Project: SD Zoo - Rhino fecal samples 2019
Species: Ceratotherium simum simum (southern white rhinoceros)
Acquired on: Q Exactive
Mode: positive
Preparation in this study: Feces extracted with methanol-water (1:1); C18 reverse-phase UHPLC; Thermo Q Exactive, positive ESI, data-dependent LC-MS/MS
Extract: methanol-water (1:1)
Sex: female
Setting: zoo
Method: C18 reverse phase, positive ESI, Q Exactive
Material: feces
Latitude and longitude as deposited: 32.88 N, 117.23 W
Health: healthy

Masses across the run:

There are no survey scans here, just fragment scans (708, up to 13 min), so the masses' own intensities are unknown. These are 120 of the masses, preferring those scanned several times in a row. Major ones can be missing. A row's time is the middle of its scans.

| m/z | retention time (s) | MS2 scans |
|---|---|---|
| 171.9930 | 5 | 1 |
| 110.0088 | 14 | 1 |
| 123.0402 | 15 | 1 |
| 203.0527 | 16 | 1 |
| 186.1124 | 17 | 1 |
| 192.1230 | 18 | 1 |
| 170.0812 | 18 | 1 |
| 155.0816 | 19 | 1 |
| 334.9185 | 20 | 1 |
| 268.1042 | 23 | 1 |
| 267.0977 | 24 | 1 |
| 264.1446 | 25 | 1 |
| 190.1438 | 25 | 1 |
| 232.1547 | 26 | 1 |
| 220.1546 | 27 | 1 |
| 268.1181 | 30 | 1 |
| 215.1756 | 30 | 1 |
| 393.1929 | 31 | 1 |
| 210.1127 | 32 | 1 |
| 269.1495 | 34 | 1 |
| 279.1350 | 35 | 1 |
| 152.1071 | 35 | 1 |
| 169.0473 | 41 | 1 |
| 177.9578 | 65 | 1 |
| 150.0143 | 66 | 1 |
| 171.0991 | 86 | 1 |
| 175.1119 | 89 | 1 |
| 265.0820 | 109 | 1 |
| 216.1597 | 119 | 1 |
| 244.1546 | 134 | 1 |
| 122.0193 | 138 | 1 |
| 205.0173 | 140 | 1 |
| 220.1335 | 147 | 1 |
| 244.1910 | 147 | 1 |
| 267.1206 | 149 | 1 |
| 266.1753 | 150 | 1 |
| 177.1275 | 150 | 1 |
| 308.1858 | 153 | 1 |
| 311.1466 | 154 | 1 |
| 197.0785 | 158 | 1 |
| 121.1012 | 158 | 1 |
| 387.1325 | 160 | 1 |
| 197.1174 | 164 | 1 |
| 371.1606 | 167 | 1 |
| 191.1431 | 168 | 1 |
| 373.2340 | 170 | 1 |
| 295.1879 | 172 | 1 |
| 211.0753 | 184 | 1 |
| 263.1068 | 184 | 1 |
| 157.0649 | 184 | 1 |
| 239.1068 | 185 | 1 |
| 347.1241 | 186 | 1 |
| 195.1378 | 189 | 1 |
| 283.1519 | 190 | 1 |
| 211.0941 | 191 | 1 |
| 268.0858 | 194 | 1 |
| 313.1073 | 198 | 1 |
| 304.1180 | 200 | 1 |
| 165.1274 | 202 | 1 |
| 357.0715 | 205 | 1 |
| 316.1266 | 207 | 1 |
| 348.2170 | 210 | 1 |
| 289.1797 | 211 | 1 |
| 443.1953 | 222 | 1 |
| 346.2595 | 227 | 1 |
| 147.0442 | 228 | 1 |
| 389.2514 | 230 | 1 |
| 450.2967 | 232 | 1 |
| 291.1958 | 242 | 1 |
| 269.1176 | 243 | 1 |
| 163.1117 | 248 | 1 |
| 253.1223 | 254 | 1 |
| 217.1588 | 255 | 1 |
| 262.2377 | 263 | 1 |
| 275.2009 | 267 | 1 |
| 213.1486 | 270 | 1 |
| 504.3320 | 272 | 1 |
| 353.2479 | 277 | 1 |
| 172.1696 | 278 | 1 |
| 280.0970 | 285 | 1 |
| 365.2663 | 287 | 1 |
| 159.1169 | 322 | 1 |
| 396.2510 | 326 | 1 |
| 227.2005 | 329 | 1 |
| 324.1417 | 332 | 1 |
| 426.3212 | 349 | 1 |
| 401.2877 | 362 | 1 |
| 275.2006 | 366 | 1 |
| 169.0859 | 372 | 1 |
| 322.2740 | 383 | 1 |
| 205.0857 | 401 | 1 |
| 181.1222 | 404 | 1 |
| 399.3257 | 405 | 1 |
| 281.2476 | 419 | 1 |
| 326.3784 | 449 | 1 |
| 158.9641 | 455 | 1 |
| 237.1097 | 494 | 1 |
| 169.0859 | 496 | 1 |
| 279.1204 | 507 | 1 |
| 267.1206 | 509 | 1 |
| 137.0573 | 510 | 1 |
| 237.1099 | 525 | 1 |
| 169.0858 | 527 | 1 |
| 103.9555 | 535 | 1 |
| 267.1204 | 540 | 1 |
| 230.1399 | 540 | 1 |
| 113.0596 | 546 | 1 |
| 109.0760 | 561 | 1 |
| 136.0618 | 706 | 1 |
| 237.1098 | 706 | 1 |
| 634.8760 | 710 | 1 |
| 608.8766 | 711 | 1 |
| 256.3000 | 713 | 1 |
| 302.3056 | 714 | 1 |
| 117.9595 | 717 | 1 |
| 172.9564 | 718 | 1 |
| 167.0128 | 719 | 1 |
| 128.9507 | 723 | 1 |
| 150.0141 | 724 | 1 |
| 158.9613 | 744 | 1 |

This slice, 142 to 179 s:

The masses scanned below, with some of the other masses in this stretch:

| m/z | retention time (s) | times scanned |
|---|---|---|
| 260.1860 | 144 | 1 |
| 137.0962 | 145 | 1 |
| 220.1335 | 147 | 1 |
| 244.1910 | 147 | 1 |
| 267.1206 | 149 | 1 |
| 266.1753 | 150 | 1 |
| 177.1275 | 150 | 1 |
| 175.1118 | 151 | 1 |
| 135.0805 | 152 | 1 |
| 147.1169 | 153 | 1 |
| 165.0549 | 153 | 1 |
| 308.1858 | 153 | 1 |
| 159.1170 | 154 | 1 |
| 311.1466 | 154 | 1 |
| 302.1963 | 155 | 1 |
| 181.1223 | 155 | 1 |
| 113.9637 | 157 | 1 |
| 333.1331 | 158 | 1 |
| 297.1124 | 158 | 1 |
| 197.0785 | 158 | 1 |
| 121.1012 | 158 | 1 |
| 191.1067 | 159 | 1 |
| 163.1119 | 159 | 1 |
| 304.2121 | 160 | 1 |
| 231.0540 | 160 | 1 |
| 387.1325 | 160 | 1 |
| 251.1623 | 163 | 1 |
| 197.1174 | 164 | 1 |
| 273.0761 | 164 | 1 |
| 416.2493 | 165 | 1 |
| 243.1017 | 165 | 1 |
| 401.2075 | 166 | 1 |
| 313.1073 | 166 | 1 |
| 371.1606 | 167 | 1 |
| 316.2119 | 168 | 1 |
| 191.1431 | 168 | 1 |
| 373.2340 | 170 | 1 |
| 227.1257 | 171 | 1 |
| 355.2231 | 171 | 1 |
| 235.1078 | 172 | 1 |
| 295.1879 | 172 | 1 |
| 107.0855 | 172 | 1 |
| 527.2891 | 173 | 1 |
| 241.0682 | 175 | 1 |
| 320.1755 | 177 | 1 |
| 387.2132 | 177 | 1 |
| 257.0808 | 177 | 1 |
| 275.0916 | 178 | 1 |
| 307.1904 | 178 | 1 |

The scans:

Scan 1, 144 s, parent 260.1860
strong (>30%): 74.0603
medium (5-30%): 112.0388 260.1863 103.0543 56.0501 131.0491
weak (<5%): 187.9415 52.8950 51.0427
Ion formula probably C13H26NO4+. Estimated probability 0.86.
Annotated peaks:
260.1863 = precursor
131.0491 = C9H7O+
112.0388 = C5H6NO2+
103.0543 = C8H7+
74.0603 = C3H8NO+
56.0501 = C3H6N+

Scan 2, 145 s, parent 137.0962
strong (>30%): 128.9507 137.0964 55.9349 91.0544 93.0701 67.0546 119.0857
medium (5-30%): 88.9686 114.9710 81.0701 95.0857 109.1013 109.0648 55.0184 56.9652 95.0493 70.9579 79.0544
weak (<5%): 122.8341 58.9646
Ion formula C9H13O+; adduct and structure open. Estimated probability 1.00.
Annotated peaks:
137.0964 = precursor
119.0857 = C9H11+ (loss of H2O)
109.1013 = C8H13+ (loss of CO)
109.0648 = C7H9O+ (loss of C2H4)
95.0857 = C7H11+ (loss of C2H2O)
95.0493 = C6H7O+ (loss of C3H6)
93.0701 = C7H9+ (loss of C2H4O)
91.0544 = C7H7+ (loss of C2H6O)
81.0701 = C6H9+ (loss of C3H4O)
79.0544 = C6H7+ (loss of C3H6O)
67.0546 = C5H7+ (loss of C4H6O)
55.0184 = C3H3O+ (loss of C6H10)

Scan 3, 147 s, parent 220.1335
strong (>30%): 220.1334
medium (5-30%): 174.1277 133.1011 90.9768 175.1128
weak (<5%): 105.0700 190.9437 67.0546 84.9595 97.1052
Ion C13H18NO2+, likely [M+H]+ of C13H17NO2; structure open. Estimated probability 0.96.
Annotated peaks:
220.1334 = precursor
175.1128 = C12H15O+ (loss of CH3NO)
174.1277 = C12H16N+ (loss of CH2O2)
133.1011 = C10H13+ (loss of C3H5NO2)
105.0700 = C8H9+
67.0546 = C5H7+
Chance of each structure for C13H17NO2 [M+H]+:
Pethidinic acid, CN1CCC(C(=O)O)(c2ccccc2)CC1, p=0.23
something else, p=0.77

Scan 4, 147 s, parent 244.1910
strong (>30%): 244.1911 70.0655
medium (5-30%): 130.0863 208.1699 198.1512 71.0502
Ion C13H26NO3+, likely [M+H]+ of C13H25NO3; structure open. Estimated probability 0.87.
Annotated peaks:
244.1911 = precursor
208.1699 = C13H22NO+ (loss of 2 H2O)
130.0863 = C6H12NO2+
71.0502 = C4H7O+
70.0655 = C4H8N+

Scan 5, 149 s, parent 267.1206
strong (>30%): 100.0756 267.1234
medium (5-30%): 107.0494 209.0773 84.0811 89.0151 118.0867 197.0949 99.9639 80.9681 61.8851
Ion formula probably C12H20NaO5+. Another ion of the same compound would help confirm this.

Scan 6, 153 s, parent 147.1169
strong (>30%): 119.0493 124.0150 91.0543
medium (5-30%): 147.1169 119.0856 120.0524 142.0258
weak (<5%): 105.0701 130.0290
Ion formula C11H15+; adduct and structure open. Possibly formed in the source.

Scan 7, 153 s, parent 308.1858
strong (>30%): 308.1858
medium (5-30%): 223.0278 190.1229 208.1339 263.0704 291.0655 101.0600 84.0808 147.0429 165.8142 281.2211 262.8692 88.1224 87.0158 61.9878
Ion formula probably C17H26NO4+.

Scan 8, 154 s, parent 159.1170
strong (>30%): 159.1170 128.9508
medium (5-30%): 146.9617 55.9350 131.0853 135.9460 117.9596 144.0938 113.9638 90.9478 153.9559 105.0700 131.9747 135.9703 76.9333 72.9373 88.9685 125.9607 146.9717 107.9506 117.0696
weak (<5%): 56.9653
Ion formula C12H15+; adduct and structure open. A better scan would help confirm this. Some main peaks are unassigned, so the spectrum may be mixed.

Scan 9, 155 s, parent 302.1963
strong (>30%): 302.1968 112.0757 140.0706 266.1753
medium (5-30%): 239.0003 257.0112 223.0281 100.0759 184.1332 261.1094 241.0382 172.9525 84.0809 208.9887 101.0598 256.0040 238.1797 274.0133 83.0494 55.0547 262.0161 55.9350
Ion C15H28NO5+, likely [M+H]+ of C15H27NO5; structure open. Estimated probability 0.79.
Annotated peaks:
302.1968 = precursor
266.1753 = C15H24NO3+ (loss of 2 H2O)
238.1797 = C14H24NO2+ (loss of CH2O2 + H2O)
184.1332 = C10H18NO2+
140.0706 = C7H10NO2+
112.0757 = C6H10NO+
101.0598 = C5H9O2+
100.0759 = C5H10NO+
84.0809 = C5H10N+
83.0494 = C5H7O+
55.0547 = C4H7+

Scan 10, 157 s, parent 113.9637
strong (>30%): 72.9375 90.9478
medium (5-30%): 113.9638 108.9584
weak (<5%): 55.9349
Reads as iron adduct ion (FeC2H4NO+). Estimated probability 0.97.

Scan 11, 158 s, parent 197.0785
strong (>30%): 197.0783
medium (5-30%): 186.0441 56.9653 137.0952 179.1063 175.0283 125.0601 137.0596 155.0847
Ion formula probably C8H14NaO4+. Another ion of the same compound would help confirm this.

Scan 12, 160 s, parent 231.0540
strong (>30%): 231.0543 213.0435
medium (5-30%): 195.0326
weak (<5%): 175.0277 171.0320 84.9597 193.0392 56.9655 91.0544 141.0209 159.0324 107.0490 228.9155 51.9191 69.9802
Likely metal adduct ion. Estimated probability 0.95.

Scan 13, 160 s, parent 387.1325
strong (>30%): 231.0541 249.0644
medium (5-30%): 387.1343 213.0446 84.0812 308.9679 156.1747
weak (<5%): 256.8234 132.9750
Fragments with one fitting formula: 156.1747 C10H22N+, 84.0812 C5H10N+. No formula scored well. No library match.

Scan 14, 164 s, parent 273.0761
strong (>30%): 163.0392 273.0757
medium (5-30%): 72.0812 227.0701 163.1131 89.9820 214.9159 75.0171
Ion C15H13O5+, likely [M+H]+ of C15H12O5; structure open. Estimated probability 0.93.
Annotated peaks:
273.0757 = precursor
227.0701 = C14H11O3+ (loss of CH2O2)
163.0392 = C9H7O3+

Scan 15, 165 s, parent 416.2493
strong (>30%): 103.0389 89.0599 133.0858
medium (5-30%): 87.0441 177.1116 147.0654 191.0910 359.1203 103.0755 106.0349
Ion C17H38NO10+, likely [M+NH4]+ of C17H34O10; structure open. Estimated probability 0.93.
Annotated peaks:
191.0910 = C8H15O5+
177.1116 = C8H17O4+
147.0654 = C6H11O4+
133.0858 = C6H13O3+
103.0755 = C5H11O2+
103.0389 = C4H7O3+
89.0599 = C4H9O2+
87.0441 = C4H7O2+
Chance of each structure for C17H34O10 [M+NH4]+:
COC(=O)COCCOCCOCCOCCOCCOCCOCCO, p=0.37
O=C(O)CCOCCOCCOCCOCCOCCOCCOCCO, p=0.07
something else, p=0.56

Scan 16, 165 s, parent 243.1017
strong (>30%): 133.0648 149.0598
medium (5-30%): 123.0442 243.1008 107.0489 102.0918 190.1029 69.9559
Ion formula C15H15O3+; adduct and structure open. Estimated probability 1.00. Class: Isoflavonoids.
Annotated peaks:
243.1008 = precursor
149.0598 = C9H9O2+ (loss of C6H6O)
133.0648 = C9H9O+
123.0442 = C7H7O2+
107.0489 = C7H7O+

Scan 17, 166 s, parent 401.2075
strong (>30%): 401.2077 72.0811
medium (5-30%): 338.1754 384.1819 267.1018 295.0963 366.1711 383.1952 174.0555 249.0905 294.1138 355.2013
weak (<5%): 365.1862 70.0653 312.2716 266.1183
Ion C22H29N2O5+, likely [M+H]+ of C22H28N2O5; structure open. Estimated probability 0.95.
Annotated peaks:
401.2077 = precursor
384.1819 = C22H26NO5+ (loss of NH3)
366.1711 = C22H24NO4+ (loss of H2O + NH3)
365.1862 = C22H25N2O3+ (loss of 2 H2O)
355.2013 = C21H27N2O3+ (loss of CH2O2)
338.1754 = C21H24NO3+ (loss of CH5NO2)
267.1018 = C17H15O3+
174.0555 = C10H8NO2+
72.0811 = C4H10N+

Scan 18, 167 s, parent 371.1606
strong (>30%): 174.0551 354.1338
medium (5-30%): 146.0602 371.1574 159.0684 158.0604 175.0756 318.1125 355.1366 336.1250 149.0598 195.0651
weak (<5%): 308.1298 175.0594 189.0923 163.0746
Ion formula C20H23N2O5+; adduct and structure open. Estimated probability 0.90.
Annotated peaks:
371.1574 = precursor
354.1338 = C20H20NO5+ (loss of NH3)
318.1125 = C20H16NO3+ (loss of 2 H2O + NH3)
195.0651 = C10H11O4+
175.0756 = C11H11O2+
174.0551 = C10H8NO2+
159.0684 = C10H9NO+•
158.0604 = C10H8NO+
149.0598 = C9H9O2+
146.0602 = C9H8NO+

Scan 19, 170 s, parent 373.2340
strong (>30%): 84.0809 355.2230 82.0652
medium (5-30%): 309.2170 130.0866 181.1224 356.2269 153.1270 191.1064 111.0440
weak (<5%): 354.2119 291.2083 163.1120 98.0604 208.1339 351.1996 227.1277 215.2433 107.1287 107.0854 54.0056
Ion C18H33N2O6+, likely [M+H]+ of C18H32N2O6; structure open. Estimated probability 0.92. Class: Carboxylic acids and derivatives.
Annotated peaks:
355.2230 = C18H31N2O5+ (loss of H2O)
309.2170 = C17H29N2O3+ (loss of CH2O2 + H2O)
227.1277 = C12H19O4+
208.1339 = C12H18NO2+
191.1064 = C12H15O2+
181.1224 = C11H17O2+
163.1120 = C11H15O+
153.1270 = C10H17O+
130.0866 = C6H12NO2+
111.0440 = C6H7O2+
98.0604 = C5H8NO+
84.0809 = C5H10N+
82.0652 = C5H8N+

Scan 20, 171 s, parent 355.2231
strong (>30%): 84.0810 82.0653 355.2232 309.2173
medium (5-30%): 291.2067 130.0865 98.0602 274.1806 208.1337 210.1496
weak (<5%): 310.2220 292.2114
Elutes with scan 19, and together they fit one molecule, C18H32N2O6, as [M+H]+ there and [M+H-H2O]+ here. That would make the ion C18H31N2O5+.
Annotated peaks:
355.2232 = precursor
309.2173 = C17H29N2O3+ (loss of CH2O2)
291.2067 = C17H27N2O2+ (loss of CH2O2 + H2O)
274.1806 = C17H24NO2+
210.1496 = C12H20NO2+
208.1337 = C12H18NO2+
130.0865 = C6H12NO2+
98.0602 = C5H8NO+
84.0810 = C5H10N+
82.0653 = C5H8N+

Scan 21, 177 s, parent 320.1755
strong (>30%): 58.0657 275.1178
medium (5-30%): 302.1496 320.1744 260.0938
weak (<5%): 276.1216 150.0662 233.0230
Ion C20H22N3O+, likely [M+H]+ of C20H21N3O; structure open. Estimated probability 0.86.
Annotated peaks:
320.1744 = precursor
275.1178 = C18H15N2O+ (loss of C2H7N)
150.0662 = C7H8N3O+
58.0657 = C3H8N+

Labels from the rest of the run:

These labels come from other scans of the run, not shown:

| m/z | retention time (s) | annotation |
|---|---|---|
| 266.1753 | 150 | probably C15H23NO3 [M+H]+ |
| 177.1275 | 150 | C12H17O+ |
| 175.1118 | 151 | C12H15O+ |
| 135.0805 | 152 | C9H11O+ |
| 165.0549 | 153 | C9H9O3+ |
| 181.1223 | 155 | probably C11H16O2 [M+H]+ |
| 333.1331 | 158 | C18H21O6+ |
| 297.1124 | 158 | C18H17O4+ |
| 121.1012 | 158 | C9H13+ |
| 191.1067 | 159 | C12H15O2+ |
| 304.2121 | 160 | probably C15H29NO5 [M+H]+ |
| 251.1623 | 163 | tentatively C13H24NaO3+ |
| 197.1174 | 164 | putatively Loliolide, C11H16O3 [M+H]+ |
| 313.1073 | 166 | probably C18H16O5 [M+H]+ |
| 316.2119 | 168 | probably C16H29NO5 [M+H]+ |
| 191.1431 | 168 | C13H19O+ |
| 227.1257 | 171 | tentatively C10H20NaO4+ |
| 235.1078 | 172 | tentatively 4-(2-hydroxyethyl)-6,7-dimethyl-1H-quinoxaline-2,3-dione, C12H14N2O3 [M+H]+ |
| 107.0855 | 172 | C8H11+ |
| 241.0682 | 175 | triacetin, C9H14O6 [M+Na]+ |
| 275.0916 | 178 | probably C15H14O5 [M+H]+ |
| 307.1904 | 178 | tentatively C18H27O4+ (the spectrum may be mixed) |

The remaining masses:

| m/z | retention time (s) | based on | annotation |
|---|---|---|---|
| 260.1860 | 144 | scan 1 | tentatively C13H26NO4+ |
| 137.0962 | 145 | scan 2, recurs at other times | C9H13O+ (perhaps background, or a peak's tail) |
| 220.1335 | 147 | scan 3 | probably C13H17NO2 [M+H]+ |
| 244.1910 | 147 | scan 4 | probably C13H25NO3 [M+H]+ |
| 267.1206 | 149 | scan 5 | tentatively C12H20NaO5+ |
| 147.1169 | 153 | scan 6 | probably C11H15+ |
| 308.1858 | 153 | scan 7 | tentatively C17H26NO4+ |
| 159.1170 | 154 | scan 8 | probably C12H15+ (the spectrum may be mixed) |
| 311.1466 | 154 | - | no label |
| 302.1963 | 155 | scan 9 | probably C15H27NO5 [M+H]+ |
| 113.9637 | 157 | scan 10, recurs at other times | probably an iron adduct ion (perhaps background, or a peak's tail) |
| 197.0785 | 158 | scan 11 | tentatively C8H14NaO4+ |
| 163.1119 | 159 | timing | probably [M+H-H2O]+ of the molecule that gives 181.1223 (C11H16O2) |
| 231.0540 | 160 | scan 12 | probably a metal adduct ion |
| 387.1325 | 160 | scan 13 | no label |
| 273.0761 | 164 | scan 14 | probably C15H12O5 [M+H]+ |
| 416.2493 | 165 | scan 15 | probably C17H34O10 [M+NH4]+ |
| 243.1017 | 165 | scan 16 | C15H15O3+ |
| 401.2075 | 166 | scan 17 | probably C22H28N2O5 [M+H]+ |
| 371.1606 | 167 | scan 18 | C20H23N2O5+ |
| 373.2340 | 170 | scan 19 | probably C18H32N2O6 [M+H]+ |
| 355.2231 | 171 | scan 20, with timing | probably [M+H-H2O]+ of the molecule that gives 373.2340 (C18H32N2O6) |
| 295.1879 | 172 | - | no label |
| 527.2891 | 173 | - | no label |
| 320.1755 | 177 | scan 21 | probably C20H21N3O [M+H]+ |
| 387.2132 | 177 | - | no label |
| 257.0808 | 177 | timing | probably [M+H-H2O]+ of the molecule that gives 275.0916 (C15H14O5) |

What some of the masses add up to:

- At 155 s, 2 masses probably come from one molecule, C11H16O2: 181.1223 [M+H]+ and 163.1119 [M+H-H2O]+.
- At 170 s, 2 masses probably come from one molecule, C18H32N2O6: 373.2340 [M+H]+ and 355.2231 [M+H-H2O]+.
- At 178 s, 2 masses probably come from one molecule, C15H14O5: 275.0916 [M+H]+ and 257.0808 [M+H-H2O]+.